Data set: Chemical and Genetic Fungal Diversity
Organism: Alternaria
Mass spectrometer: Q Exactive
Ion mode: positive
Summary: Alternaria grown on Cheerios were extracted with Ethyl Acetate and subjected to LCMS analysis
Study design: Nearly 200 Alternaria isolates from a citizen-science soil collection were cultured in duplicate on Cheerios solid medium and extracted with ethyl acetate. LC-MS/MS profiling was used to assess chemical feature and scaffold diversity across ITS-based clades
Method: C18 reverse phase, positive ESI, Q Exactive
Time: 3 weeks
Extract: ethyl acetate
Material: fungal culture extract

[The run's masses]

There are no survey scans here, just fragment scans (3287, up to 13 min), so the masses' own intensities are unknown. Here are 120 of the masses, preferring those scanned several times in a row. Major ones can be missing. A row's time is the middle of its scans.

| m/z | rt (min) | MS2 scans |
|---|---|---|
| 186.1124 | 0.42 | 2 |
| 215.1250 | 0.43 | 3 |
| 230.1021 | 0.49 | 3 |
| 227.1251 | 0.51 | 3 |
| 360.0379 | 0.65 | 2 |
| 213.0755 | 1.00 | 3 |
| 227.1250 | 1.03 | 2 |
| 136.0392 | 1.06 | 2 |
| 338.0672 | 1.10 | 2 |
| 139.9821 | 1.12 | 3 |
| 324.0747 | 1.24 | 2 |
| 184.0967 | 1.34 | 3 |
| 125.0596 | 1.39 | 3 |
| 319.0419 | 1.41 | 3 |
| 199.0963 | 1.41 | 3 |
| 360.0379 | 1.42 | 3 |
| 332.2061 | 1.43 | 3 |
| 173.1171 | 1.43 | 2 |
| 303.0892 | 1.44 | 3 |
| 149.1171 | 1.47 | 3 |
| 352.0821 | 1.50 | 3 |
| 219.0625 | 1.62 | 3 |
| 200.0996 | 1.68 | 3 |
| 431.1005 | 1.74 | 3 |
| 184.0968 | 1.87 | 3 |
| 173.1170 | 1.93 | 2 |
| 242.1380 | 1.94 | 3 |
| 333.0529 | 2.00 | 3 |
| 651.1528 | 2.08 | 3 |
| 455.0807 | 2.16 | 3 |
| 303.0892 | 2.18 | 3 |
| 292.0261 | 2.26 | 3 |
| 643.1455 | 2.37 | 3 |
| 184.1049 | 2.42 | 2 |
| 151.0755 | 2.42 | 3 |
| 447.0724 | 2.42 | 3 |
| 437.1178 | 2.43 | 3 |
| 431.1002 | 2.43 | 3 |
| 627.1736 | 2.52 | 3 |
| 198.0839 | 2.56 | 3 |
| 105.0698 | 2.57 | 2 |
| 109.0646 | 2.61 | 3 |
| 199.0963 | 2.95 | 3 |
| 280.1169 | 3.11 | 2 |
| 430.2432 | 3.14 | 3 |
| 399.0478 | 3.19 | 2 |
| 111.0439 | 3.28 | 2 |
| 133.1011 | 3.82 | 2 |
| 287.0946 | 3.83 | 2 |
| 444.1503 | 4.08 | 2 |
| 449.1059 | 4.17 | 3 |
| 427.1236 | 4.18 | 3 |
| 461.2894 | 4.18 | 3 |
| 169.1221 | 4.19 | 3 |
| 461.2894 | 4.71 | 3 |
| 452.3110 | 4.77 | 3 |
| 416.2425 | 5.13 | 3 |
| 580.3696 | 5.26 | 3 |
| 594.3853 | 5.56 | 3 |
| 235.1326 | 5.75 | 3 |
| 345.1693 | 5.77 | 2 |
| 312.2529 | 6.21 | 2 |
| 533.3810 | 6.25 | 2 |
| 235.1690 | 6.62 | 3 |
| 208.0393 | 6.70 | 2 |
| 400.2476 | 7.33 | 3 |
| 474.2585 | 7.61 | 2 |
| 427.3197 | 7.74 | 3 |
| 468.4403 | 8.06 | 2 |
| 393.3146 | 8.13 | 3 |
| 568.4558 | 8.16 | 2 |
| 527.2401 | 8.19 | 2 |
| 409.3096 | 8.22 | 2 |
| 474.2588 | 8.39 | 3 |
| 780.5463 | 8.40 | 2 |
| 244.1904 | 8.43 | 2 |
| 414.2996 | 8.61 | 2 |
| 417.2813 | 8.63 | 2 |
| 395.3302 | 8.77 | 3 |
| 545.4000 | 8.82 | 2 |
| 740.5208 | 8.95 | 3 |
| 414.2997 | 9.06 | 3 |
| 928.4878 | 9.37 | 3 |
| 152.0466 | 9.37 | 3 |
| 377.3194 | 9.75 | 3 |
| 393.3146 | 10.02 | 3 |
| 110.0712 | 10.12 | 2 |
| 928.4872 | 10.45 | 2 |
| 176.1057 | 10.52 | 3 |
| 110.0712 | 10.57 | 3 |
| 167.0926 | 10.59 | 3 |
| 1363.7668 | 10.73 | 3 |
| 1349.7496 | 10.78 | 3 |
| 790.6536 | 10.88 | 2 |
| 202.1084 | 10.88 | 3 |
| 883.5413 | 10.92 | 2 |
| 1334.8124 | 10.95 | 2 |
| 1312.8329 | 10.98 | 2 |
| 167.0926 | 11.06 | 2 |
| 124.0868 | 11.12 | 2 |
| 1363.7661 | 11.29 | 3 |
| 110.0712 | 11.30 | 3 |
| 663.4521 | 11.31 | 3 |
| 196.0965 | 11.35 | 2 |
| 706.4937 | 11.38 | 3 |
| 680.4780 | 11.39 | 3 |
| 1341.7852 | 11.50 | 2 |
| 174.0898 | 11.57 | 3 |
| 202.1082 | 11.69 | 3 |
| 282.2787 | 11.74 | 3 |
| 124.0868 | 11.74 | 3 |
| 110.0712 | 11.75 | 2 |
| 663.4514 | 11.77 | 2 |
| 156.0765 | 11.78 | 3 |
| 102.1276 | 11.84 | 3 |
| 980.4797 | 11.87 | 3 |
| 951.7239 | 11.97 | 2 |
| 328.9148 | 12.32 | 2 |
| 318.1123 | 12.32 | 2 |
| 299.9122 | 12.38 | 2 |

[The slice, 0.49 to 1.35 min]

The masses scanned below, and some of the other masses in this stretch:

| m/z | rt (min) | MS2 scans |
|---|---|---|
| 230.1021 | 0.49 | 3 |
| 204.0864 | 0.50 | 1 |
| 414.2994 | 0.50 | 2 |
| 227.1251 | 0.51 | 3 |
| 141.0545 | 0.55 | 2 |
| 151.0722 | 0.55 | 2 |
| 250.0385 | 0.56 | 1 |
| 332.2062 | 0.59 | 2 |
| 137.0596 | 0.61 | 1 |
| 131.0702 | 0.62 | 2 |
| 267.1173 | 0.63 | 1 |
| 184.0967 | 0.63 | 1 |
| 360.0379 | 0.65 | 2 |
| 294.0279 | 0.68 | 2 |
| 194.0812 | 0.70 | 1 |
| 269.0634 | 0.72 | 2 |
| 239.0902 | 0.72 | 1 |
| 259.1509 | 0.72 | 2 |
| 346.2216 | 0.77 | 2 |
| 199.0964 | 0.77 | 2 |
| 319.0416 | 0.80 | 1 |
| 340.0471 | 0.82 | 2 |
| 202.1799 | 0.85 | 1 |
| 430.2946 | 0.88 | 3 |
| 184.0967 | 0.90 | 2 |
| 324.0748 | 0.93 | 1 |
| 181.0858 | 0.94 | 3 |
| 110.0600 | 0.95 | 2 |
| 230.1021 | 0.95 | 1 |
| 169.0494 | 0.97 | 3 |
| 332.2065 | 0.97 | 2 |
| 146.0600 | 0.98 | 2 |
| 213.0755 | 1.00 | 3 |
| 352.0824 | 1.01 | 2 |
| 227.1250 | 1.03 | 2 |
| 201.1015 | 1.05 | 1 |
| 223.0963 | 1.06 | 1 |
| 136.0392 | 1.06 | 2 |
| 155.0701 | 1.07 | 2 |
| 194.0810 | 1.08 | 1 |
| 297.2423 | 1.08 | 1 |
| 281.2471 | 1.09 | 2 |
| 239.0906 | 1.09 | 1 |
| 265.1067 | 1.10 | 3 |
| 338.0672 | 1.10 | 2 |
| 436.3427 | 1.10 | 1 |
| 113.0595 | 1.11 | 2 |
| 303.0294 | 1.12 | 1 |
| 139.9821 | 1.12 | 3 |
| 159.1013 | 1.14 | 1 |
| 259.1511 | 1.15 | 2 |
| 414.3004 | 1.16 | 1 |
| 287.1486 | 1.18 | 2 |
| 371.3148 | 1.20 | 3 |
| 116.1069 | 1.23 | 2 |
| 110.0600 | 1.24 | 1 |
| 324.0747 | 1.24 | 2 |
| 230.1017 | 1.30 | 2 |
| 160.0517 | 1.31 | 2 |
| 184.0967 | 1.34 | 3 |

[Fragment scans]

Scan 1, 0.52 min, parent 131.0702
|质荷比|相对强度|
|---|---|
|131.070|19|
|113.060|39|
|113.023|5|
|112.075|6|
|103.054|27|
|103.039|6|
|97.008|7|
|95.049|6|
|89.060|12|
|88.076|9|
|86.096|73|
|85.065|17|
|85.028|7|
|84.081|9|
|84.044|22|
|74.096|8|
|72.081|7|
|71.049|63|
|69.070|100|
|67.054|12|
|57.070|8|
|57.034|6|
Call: Losses from the precursor: H2O to 113.060, CH2O2 to 85.065, C2H4O2 to 71.049, CH2O2 + H2O to 67.054. Low-mass fragments fit 113.060 C6H9O2+, 103.039 C4H7O3+, 89.060 C4H9O2+, 85.065 C5H9O+, 85.028 C4H5O2+, 84.044 C4H6NO+, 71.049 C4H7O+, 69.070 C5H9+, 67.054 C5H7+, 57.070 C4H9+, 57.034 C3H5O+. Possible markers: 84.044 (glutamate or glutamine fragment). No formula scored well. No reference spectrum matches.

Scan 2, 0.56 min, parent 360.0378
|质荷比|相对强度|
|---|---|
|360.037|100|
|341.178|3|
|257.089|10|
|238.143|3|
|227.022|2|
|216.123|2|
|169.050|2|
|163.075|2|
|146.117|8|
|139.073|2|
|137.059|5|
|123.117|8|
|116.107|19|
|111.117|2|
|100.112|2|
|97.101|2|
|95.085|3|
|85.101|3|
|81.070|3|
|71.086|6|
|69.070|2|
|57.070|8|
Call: Low-mass fragments fit 169.050 C8H9O4+, 146.117 C7H16NO2+, 123.117 C9H15+, 116.107 C6H14NO+, 111.117 C8H15+, 100.112 C6H14N+, 97.101 C7H13+, 95.085 C7H11+, 85.101 C6H13+, 81.070 C6H9+, 71.086 C5H11+, 69.070 C5H9+, 57.070 C4H9+. No formula scored well. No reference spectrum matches.

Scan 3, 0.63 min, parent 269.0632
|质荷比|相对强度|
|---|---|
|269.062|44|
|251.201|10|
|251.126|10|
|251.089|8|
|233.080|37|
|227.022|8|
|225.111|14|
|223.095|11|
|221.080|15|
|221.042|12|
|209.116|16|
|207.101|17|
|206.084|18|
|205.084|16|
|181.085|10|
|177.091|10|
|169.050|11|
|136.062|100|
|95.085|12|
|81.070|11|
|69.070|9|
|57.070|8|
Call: Best ion formula, uncertain: C10H14NaO7+. This ion alone may not settle the call. Much of the strong signal is not assigned to this ion.

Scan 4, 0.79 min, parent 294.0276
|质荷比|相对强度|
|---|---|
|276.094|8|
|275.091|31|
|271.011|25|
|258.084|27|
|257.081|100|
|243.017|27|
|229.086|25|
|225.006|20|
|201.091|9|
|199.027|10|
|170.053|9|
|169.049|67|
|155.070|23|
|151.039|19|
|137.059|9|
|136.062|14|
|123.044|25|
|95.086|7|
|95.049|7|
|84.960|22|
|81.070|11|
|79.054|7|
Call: Low-mass fragments fit 169.049 C8H9O4+, 155.070 C8H11O3+, 136.062 C5H6N5+, 123.044 C7H7O2+, 95.049 C6H7O+, 81.070 C6H9+, 79.054 C6H7+. No formula scored well. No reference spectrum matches.

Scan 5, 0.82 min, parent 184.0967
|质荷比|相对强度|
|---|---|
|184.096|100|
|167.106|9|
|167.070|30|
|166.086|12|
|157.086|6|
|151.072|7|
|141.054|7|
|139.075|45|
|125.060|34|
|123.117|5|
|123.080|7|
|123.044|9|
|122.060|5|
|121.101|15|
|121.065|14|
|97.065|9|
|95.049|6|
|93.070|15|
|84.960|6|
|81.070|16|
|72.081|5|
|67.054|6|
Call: Likely formula C9H13NO3 ([M+H]+, ion C9H14NO3+).
Ranked candidates for C9H13NO3 [M+H]+: 0.20 3-Aipta, CC(=O)C1=C(O)C(C(C)C)NC1=O; 0.80 other
Peak assignments: 67.054 = C5H7+; 72.081 = C4H10N+; 81.070 = C6H9+; 93.070 = C7H9+; 95.049 = C6H7O+; 97.065 = C6H9O+; 121.065 = C8H9O+; 122.060 = C7H8NO+; 123.044 = C7H7O2+; 123.080 = C8H11O+; 125.060 = C7H9O2+; 139.075 = C8H11O2+; 141.054 = C7H9O3+; 157.086 = C8H13O3+; 166.086 = C9H12NO2+; 167.070 = C9H11O3+; 184.096 = precursor

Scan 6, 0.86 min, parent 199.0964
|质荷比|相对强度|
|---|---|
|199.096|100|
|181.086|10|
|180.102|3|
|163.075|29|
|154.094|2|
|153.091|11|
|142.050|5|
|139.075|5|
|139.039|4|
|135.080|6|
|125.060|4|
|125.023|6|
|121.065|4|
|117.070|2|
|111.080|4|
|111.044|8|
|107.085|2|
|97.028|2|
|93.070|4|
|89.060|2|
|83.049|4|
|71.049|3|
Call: Ion formula C10H15O4+; adduct and structure open.
Peak assignments: 71.049 = C4H7O+; 83.049 = C5H7O+; 89.060 = C4H9O2+; 93.070 = C7H9+; 97.028 = C5H5O2+; 107.085 = C8H11+; 111.044 = C6H7O2+; 111.080 = C7H11O+; 117.070 = C9H9+; 121.065 = C8H9O+; 125.023 = C6H5O3+; 125.060 = C7H9O2+; 135.080 = C9H11O+; 139.039 = C7H7O3+; 139.075 = C8H11O2+; 153.091 = C9H13O2+; 163.075 = C10H11O2+; 181.086 = C10H13O3+; 199.096 = precursor

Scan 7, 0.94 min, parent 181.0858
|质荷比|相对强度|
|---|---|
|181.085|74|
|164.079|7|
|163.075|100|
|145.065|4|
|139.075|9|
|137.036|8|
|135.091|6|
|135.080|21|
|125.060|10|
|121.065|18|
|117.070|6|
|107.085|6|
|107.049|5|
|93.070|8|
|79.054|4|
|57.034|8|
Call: Ion formula C10H13O3+; adduct and structure open.
Peak assignments: 57.034 = C3H5O+; 79.054 = C6H7+; 93.070 = C7H9+; 107.049 = C7H7O+; 107.085 = C8H11+; 117.070 = C9H9+; 121.065 = C8H9O+; 125.060 = C7H9O2+; 135.080 = C9H11O+; 139.075 = C8H11O2+; 145.065 = C10H9O+; 163.075 = C10H11O2+; 181.085 = precursor

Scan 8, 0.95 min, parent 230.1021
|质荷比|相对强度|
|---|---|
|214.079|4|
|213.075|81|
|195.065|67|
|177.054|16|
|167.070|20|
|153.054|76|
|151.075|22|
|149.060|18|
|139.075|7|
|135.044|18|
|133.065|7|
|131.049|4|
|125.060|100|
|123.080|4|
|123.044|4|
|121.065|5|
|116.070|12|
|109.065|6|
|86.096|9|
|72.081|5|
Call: Ion formula C10H16NO5+; adduct and structure open.
Peak assignments: 109.065 = C7H9O+; 121.065 = C8H9O+; 123.044 = C7H7O2+; 123.080 = C8H11O+; 125.060 = C7H9O2+; 131.049 = C9H7O+; 133.065 = C9H9O+; 135.044 = C8H7O2+; 139.075 = C8H11O2+; 149.060 = C9H9O2+; 151.075 = C9H11O2+; 153.054 = C8H9O3+; 167.070 = C9H11O3+; 177.054 = C10H9O3+; 195.065 = C10H11O4+; 213.075 = C10H13O5+

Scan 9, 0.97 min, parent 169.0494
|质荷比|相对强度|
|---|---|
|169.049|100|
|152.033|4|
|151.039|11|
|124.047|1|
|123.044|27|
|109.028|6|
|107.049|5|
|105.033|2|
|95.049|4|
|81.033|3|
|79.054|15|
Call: Ion formula C8H9O4+; adduct and structure open.
Peak assignments: 79.054 = C6H7+; 81.033 = C5H5O+; 95.049 = C6H7O+; 105.033 = C7H5O+; 107.049 = C7H7O+; 109.028 = C6H5O2+; 123.044 = C7H7O2+; 151.039 = C8H7O3+; 169.049 = precursor

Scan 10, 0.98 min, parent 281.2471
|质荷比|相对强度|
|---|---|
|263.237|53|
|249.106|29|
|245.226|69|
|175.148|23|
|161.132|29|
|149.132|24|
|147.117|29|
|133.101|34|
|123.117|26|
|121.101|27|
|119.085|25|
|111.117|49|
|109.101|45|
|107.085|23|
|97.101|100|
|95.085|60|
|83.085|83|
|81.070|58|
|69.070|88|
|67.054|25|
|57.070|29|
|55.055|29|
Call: Ion formula C18H33O2+; adduct and structure open. Likely class: Fatty Acyls.
Peak assignments: 55.055 = C4H7+; 57.070 = C4H9+; 67.054 = C5H7+; 69.070 = C5H9+; 81.070 = C6H9+; 83.085 = C6H11+; 95.085 = C7H11+; 97.101 = C7H13+; 107.085 = C8H11+; 109.101 = C8H13+; 111.117 = C8H15+; 119.085 = C9H11+; 121.101 = C9H13+; 123.117 = C9H15+; 133.101 = C10H13+; 147.117 = C11H15+; 149.132 = C11H17+; 245.226 = C18H29+; 263.237 = C18H31O+

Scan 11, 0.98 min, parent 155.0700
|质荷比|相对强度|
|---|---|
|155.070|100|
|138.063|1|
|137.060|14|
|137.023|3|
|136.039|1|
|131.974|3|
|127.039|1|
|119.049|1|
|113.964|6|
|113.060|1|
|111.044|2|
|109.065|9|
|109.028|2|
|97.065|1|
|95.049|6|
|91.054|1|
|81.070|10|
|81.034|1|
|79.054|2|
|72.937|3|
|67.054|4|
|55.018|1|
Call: Ion formula C8H11O3+; adduct and structure open.
Peak assignments: 55.018 = C3H3O+; 67.054 = C5H7+; 79.054 = C6H7+; 81.034 = C5H5O+; 81.070 = C6H9+; 91.054 = C7H7+; 95.049 = C6H7O+; 97.065 = C6H9O+; 109.028 = C6H5O2+; 109.065 = C7H9O+; 111.044 = C6H7O2+; 113.060 = C6H9O2+; 119.049 = C8H7O+; 127.039 = C6H7O3+; 137.060 = C8H9O2+; 155.070 = precursor

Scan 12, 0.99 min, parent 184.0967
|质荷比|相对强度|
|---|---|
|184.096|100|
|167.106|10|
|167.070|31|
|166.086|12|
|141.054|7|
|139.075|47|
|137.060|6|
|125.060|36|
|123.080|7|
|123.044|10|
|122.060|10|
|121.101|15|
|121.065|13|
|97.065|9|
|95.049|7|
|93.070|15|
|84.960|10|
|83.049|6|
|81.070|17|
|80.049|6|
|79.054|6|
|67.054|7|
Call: Likely formula C9H13NO3 ([M+H]+, ion C9H14NO3+).
Ranked candidates for C9H13NO3 [M+H]+: 0.20 3-Aipta, CC(=O)C1=C(O)C(C(C)C)NC1=O; 0.80 other
Peak assignments: 67.054 = C5H7+; 79.054 = C6H7+; 80.049 = C5H6N+; 81.070 = C6H9+; 83.049 = C5H7O+; 93.070 = C7H9+; 95.049 = C6H7O+; 97.065 = C6H9O+; 121.065 = C8H9O+; 122.060 = C7H8NO+; 123.044 = C7H7O2+; 123.080 = C8H11O+; 125.060 = C7H9O2+; 137.060 = C8H9O2+; 139.075 = C8H11O2+; 141.054 = C7H9O3+; 166.086 = C9H12NO2+; 167.070 = C9H11O3+; 184.096 = precursor

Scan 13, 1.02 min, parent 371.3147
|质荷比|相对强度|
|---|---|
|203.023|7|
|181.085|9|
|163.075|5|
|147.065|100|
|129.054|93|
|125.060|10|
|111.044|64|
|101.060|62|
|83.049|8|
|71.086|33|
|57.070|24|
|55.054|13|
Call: Level 3: C22H42O4 | [M+H]+ | Di(2-ethylhexyl) adipate or isomer | CCCCC(CC)COC(=O)CCCCC(=O)OCC(CC)CCCC. Compound class: Lipids and lipid-like molecules / Fatty Acyls.
Peak assignments: 55.054 = C4H7+; 57.070 = C4H9+; 71.086 = C5H11+; 83.049 = C5H7O+; 101.060 = C5H9O2+; 111.044 = C6H7O2+; 129.054 = C6H9O3+; 147.065 = C6H11O4+

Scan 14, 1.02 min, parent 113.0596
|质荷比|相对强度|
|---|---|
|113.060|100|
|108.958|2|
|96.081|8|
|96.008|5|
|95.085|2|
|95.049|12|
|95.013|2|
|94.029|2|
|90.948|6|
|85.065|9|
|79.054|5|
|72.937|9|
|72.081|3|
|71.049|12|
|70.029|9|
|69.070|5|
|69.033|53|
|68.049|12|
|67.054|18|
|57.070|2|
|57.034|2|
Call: Ion formula C6H9O2+; adduct and structure open. Possibly formed in the source.
Peak assignments: 57.034 = C3H5O+; 57.070 = C4H9+; 67.054 = C5H7+; 69.033 = C4H5O+; 69.070 = C5H9+; 71.049 = C4H7O+; 85.065 = C5H9O+; 95.049 = C6H7O+; 113.060 = precursor

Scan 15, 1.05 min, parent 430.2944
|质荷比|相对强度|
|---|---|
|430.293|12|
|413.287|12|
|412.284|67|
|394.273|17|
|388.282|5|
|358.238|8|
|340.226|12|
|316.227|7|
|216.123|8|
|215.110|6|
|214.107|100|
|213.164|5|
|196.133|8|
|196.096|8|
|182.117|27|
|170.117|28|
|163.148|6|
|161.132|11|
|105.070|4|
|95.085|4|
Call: Level 2: C26H39NO4 | [M+H]+ | CCC(C)c1c(O)c(C(=O)C2C3C(C)CC(C)CC3C=CC2C2(C)OC2C)c(O)n1C.
Peak assignments: 95.085 = C7H11+; 105.070 = C8H9+; 161.132 = C12H17+; 163.148 = C12H19+; 170.117 = C9H16NO2+ from *c1c(O)c(C(C)CC)n(C)c1O; 182.117 = C10H16NO2+; 196.096 = C10H14NO3+ from *C(=O)c1c(O)c(C(C)CC)n(C)c1O; 196.133 = C11H18NO2+; 213.164 = C16H21+; 214.107 = C10H16NO4+; 316.227 = C20H30NO2+; 340.226 = C22H30NO2+; 358.238 = C22H32NO3+ from *C1C=CC2CC(C)CC(C)C2C1C(=O)c1c(O)c(C(C)CC)n(C)c1O; 394.273 = C26H36NO2+; 412.284 = C26H38NO3+; 430.293 = precursor

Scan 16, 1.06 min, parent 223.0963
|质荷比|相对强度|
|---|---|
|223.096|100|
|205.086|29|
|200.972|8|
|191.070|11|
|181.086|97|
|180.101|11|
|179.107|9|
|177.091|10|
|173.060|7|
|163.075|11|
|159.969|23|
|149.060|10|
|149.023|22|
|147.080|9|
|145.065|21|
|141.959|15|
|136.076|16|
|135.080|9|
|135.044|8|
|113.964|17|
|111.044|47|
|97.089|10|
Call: Likely formula C12H14O4 ([M+H]+, ion C12H15O4+).
Peak assignments: 111.044 = C6H7O2+; 135.044 = C8H7O2+; 135.080 = C9H11O+; 145.065 = C10H9O+; 147.080 = C10H11O+; 149.023 = C8H5O3+; 149.060 = C9H9O2+; 163.075 = C10H11O2+; 173.060 = C11H9O2+; 177.091 = C11H13O2+; 179.107 = C11H15O2+; 181.086 = C10H13O3+; 191.070 = C11H11O3+; 205.086 = C12H13O3+; 223.096 = precursor

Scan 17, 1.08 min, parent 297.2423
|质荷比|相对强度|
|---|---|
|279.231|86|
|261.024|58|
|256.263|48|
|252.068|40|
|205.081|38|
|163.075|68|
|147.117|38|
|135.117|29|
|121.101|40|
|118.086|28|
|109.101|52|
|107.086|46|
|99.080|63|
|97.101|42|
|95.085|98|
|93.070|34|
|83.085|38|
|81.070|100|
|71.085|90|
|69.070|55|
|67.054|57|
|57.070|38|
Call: Ion formula C18H33O3+; adduct and structure open.
Peak assignments: 57.070 = C4H9+; 67.054 = C5H7+; 69.070 = C5H9+; 71.085 = C5H11+; 81.070 = C6H9+; 83.085 = C6H11+; 93.070 = C7H9+; 95.085 = C7H11+; 97.101 = C7H13+; 99.080 = C6H11O+; 107.086 = C8H11+; 109.101 = C8H13+; 121.101 = C9H13+; 135.117 = C10H15+; 147.117 = C11H15+; 279.231 = C18H31O2+

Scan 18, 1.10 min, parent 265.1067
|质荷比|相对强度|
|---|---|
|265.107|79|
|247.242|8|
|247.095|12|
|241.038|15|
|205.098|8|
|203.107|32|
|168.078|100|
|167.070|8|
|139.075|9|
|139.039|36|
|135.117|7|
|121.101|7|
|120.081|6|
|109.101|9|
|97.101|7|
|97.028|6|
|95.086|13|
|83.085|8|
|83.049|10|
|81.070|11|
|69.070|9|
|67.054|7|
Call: Ion formula C14H17O5+; adduct and structure open.
Peak assignments: 67.054 = C5H7+; 69.070 = C5H9+; 81.070 = C6H9+; 83.049 = C5H7O+; 83.085 = C6H11+; 95.086 = C7H11+; 97.028 = C5H5O2+; 97.101 = C7H13+; 109.101 = C8H13+; 121.101 = C9H13+; 135.117 = C10H15+; 139.039 = C7H7O3+; 139.075 = C8H11O2+; 167.070 = C9H11O3+; 168.078 = C9H12O3+•; 203.107 = C13H15O2+; 265.107 = precursor

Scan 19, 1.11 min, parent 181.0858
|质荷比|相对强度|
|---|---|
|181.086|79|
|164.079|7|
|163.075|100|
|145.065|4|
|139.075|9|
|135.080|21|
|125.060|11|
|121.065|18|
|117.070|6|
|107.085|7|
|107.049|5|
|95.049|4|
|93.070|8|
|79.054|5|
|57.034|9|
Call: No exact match. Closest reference: Terrein, CC=CC1=CC(=O)C(O)C1O ([M+H]+ 155.0703), shifted by +26.0157 (+C2H2). So [M+H]+ of C10H12O3. The scaffold is a hypothesis.
Peak assignments: 79.054 = C6H7+; 93.070 = C7H9+; 95.049 = C6H7O+; 107.085 = C8H11+; 117.070 = C9H9+; 121.065 = C8H9O+; 135.080 = C9H11O+; 145.065 = C10H9O+; 163.075 = C10H11O2+; 181.086 = precursor

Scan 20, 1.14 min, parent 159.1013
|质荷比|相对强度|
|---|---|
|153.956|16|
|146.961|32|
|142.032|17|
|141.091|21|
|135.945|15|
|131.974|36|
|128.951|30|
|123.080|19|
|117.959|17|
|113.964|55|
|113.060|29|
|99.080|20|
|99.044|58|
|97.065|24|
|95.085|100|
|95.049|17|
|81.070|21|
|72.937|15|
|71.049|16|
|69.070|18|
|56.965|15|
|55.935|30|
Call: Likely formula C8H14O3 ([M+H]+, ion C8H15O3+).
Peak assignments: 69.070 = C5H9+; 71.049 = C4H7O+; 81.070 = C6H9+; 95.049 = C6H7O+; 95.085 = C7H11+; 97.065 = C6H9O+; 99.044 = C5H7O2+; 99.080 = C6H11O+; 113.060 = C6H9O2+; 123.080 = C8H11O+; 141.091 = C8H13O2+

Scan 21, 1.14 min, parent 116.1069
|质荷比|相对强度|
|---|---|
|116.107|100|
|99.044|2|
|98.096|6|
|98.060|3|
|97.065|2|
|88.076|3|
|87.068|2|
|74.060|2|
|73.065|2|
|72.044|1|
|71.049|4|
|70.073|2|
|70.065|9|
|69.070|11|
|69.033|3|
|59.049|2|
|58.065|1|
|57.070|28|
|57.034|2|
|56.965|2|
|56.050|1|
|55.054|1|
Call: Ion formula C6H14NO+; adduct and structure open.
Peak assignments: 55.054 = C4H7+; 56.050 = C3H6N+; 57.034 = C3H5O+; 57.070 = C4H9+; 58.065 = C3H8N+; 59.049 = C3H7O+; 69.070 = C5H9+; 70.065 = C4H8N+; 71.049 = C4H7O+; 72.044 = C3H6NO+; 73.065 = C4H9O+; 74.060 = C3H8NO+; 88.076 = C4H10NO+; 98.096 = C6H12N+; 116.107 = precursor

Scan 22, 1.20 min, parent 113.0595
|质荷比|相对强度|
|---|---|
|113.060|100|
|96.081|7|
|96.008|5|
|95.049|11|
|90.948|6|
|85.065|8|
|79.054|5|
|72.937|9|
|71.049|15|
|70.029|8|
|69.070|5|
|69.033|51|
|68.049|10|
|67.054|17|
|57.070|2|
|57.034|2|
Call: Ion formula C6H9O2+; adduct and structure open.
Ranked candidates for C6H10O3 [M+H-H2O]+: 0.14 (Hydroxyethyl)methacrylate, C=C(C)C(=O)OCCO; 0.86 other
Peak assignments: 57.034 = C3H5O+; 57.070 = C4H9+; 67.054 = C5H7+; 69.033 = C4H5O+; 69.070 = C5H9+; 71.049 = C4H7O+; 85.065 = C5H9O+; 95.049 = C6H7O+; 113.060 = precursor

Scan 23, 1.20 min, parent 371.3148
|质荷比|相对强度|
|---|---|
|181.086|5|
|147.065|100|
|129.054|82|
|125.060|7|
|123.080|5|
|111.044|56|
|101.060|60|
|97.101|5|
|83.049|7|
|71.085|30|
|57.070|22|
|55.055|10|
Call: Putatively Di(2-ethylhexyl) adipate (C22H42O4, [M+H]+): CCCCC(CC)COC(=O)CCCCC(=O)OCC(CC)CCCC.
Peak assignments: 55.055 = C4H7+; 57.070 = C4H9+ from *CCCC; 71.085 = C5H11+; 83.049 = C5H7O+; 101.060 = C5H9O2+; 111.044 = C6H7O2+; 129.054 = C6H9O3+; 147.065 = C6H11O4+

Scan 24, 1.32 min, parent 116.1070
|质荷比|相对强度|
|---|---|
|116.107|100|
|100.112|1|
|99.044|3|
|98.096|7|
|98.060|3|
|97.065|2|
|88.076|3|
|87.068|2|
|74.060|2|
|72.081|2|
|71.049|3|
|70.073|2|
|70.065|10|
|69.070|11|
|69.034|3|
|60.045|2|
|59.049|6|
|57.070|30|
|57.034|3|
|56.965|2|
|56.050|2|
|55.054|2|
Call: Ion formula C6H14NO+; adduct and structure open.
Peak assignments: 55.054 = C4H7+; 56.050 = C3H6N+; 57.034 = C3H5O+; 57.070 = C4H9+; 59.049 = C3H7O+; 60.045 = C2H6NO+; 69.070 = C5H9+; 70.065 = C4H8N+; 71.049 = C4H7O+; 72.081 = C4H10N+; 74.060 = C3H8NO+; 88.076 = C4H10NO+; 98.096 = C6H12N+; 116.107 = precursor

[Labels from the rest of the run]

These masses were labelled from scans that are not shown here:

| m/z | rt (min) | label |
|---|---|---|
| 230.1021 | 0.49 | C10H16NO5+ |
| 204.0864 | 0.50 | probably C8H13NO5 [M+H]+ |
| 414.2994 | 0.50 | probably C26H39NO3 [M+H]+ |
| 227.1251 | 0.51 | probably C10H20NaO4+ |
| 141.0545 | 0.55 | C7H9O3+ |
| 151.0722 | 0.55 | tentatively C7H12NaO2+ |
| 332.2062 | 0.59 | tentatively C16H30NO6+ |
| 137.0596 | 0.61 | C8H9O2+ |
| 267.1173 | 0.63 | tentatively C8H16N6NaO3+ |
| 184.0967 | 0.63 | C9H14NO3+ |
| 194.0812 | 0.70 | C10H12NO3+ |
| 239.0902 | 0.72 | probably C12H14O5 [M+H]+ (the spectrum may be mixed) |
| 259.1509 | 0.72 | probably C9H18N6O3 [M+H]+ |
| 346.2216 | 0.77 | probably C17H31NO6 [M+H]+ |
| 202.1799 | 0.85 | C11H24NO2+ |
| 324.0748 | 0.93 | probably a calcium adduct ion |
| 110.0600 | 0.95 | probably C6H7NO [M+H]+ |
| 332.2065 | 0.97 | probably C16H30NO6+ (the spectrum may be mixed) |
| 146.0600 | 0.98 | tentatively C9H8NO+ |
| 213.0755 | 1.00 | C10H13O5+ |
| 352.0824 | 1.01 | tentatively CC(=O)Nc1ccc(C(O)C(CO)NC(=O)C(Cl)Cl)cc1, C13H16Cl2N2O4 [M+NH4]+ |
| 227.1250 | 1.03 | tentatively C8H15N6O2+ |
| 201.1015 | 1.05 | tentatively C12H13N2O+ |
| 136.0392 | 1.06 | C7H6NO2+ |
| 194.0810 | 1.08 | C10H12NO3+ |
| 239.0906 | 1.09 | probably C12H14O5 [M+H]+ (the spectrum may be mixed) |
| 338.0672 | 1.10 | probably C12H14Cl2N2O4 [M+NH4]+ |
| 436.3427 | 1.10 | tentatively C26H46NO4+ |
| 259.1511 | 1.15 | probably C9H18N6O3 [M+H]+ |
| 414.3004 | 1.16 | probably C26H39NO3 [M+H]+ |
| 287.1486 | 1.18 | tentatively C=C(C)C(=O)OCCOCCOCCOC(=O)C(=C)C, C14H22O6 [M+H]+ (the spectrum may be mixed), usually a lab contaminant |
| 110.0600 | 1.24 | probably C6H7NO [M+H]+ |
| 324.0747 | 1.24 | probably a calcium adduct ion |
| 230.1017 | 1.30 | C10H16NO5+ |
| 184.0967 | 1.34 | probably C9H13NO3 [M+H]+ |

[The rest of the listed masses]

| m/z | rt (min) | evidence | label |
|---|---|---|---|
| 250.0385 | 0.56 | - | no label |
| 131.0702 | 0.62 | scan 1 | no label |
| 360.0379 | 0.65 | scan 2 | no label |
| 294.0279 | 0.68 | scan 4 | no label |
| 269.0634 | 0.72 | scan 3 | tentatively C10H14NaO7+ (the spectrum may be mixed) |
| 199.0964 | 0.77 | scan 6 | C10H15O4+ |
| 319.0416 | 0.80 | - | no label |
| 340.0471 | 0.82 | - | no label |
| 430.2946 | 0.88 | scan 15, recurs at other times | putatively CCC(C)c1c(O)c(C(=O)C2C3C(C)CC(C)CC3C=CC2C2(C)OC2C)c(O)n1C, C26H39NO4 [M+H]+ (perhaps background, or a peak's tail) |
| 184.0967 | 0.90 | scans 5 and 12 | probably C9H13NO3 [M+H]+ |
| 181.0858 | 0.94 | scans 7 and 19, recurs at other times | probably C10H12O3 [M+H]+ (perhaps background, or a peak's tail) |
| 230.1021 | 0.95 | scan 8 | C10H16NO5+ |
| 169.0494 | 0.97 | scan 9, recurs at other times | C8H9O4+ (perhaps background, or a peak's tail) |
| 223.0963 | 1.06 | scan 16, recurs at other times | probably C12H14O4 [M+H]+ (perhaps background, or a peak's tail) |
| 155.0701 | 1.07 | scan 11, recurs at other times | C8H11O3+ (perhaps background, or a peak's tail) |
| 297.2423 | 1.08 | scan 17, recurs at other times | C18H33O3+ (perhaps background, or a peak's tail) |
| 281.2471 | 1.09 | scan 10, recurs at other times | C18H33O2+ (perhaps background, or a peak's tail) |
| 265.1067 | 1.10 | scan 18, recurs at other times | C14H17O5+ (perhaps background, or a peak's tail) |
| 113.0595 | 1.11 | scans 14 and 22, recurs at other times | C6H9O2+ (perhaps background, or a peak's tail) |
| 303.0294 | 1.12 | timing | probably [M+H-H2O]+ of the molecule that gives 338.0672 (C12H14Cl2N2O4) |
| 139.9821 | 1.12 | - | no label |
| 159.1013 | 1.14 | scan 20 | probably C8H14O3 [M+H]+ |
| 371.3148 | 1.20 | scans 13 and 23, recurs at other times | putatively Di(2-ethylhexyl) adipate, C22H42O4 [M+H]+, usually a lab contaminant (perhaps background, or a peak's tail) |
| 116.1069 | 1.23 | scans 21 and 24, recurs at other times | C6H14NO+ (perhaps background, or a peak's tail) |
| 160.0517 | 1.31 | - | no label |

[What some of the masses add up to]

- At 1.10 min, 2 masses probably come from one molecule, C12H14Cl2N2O4: 338.0672 [M+NH4]+ and 303.0294 [M+H-H2O]+.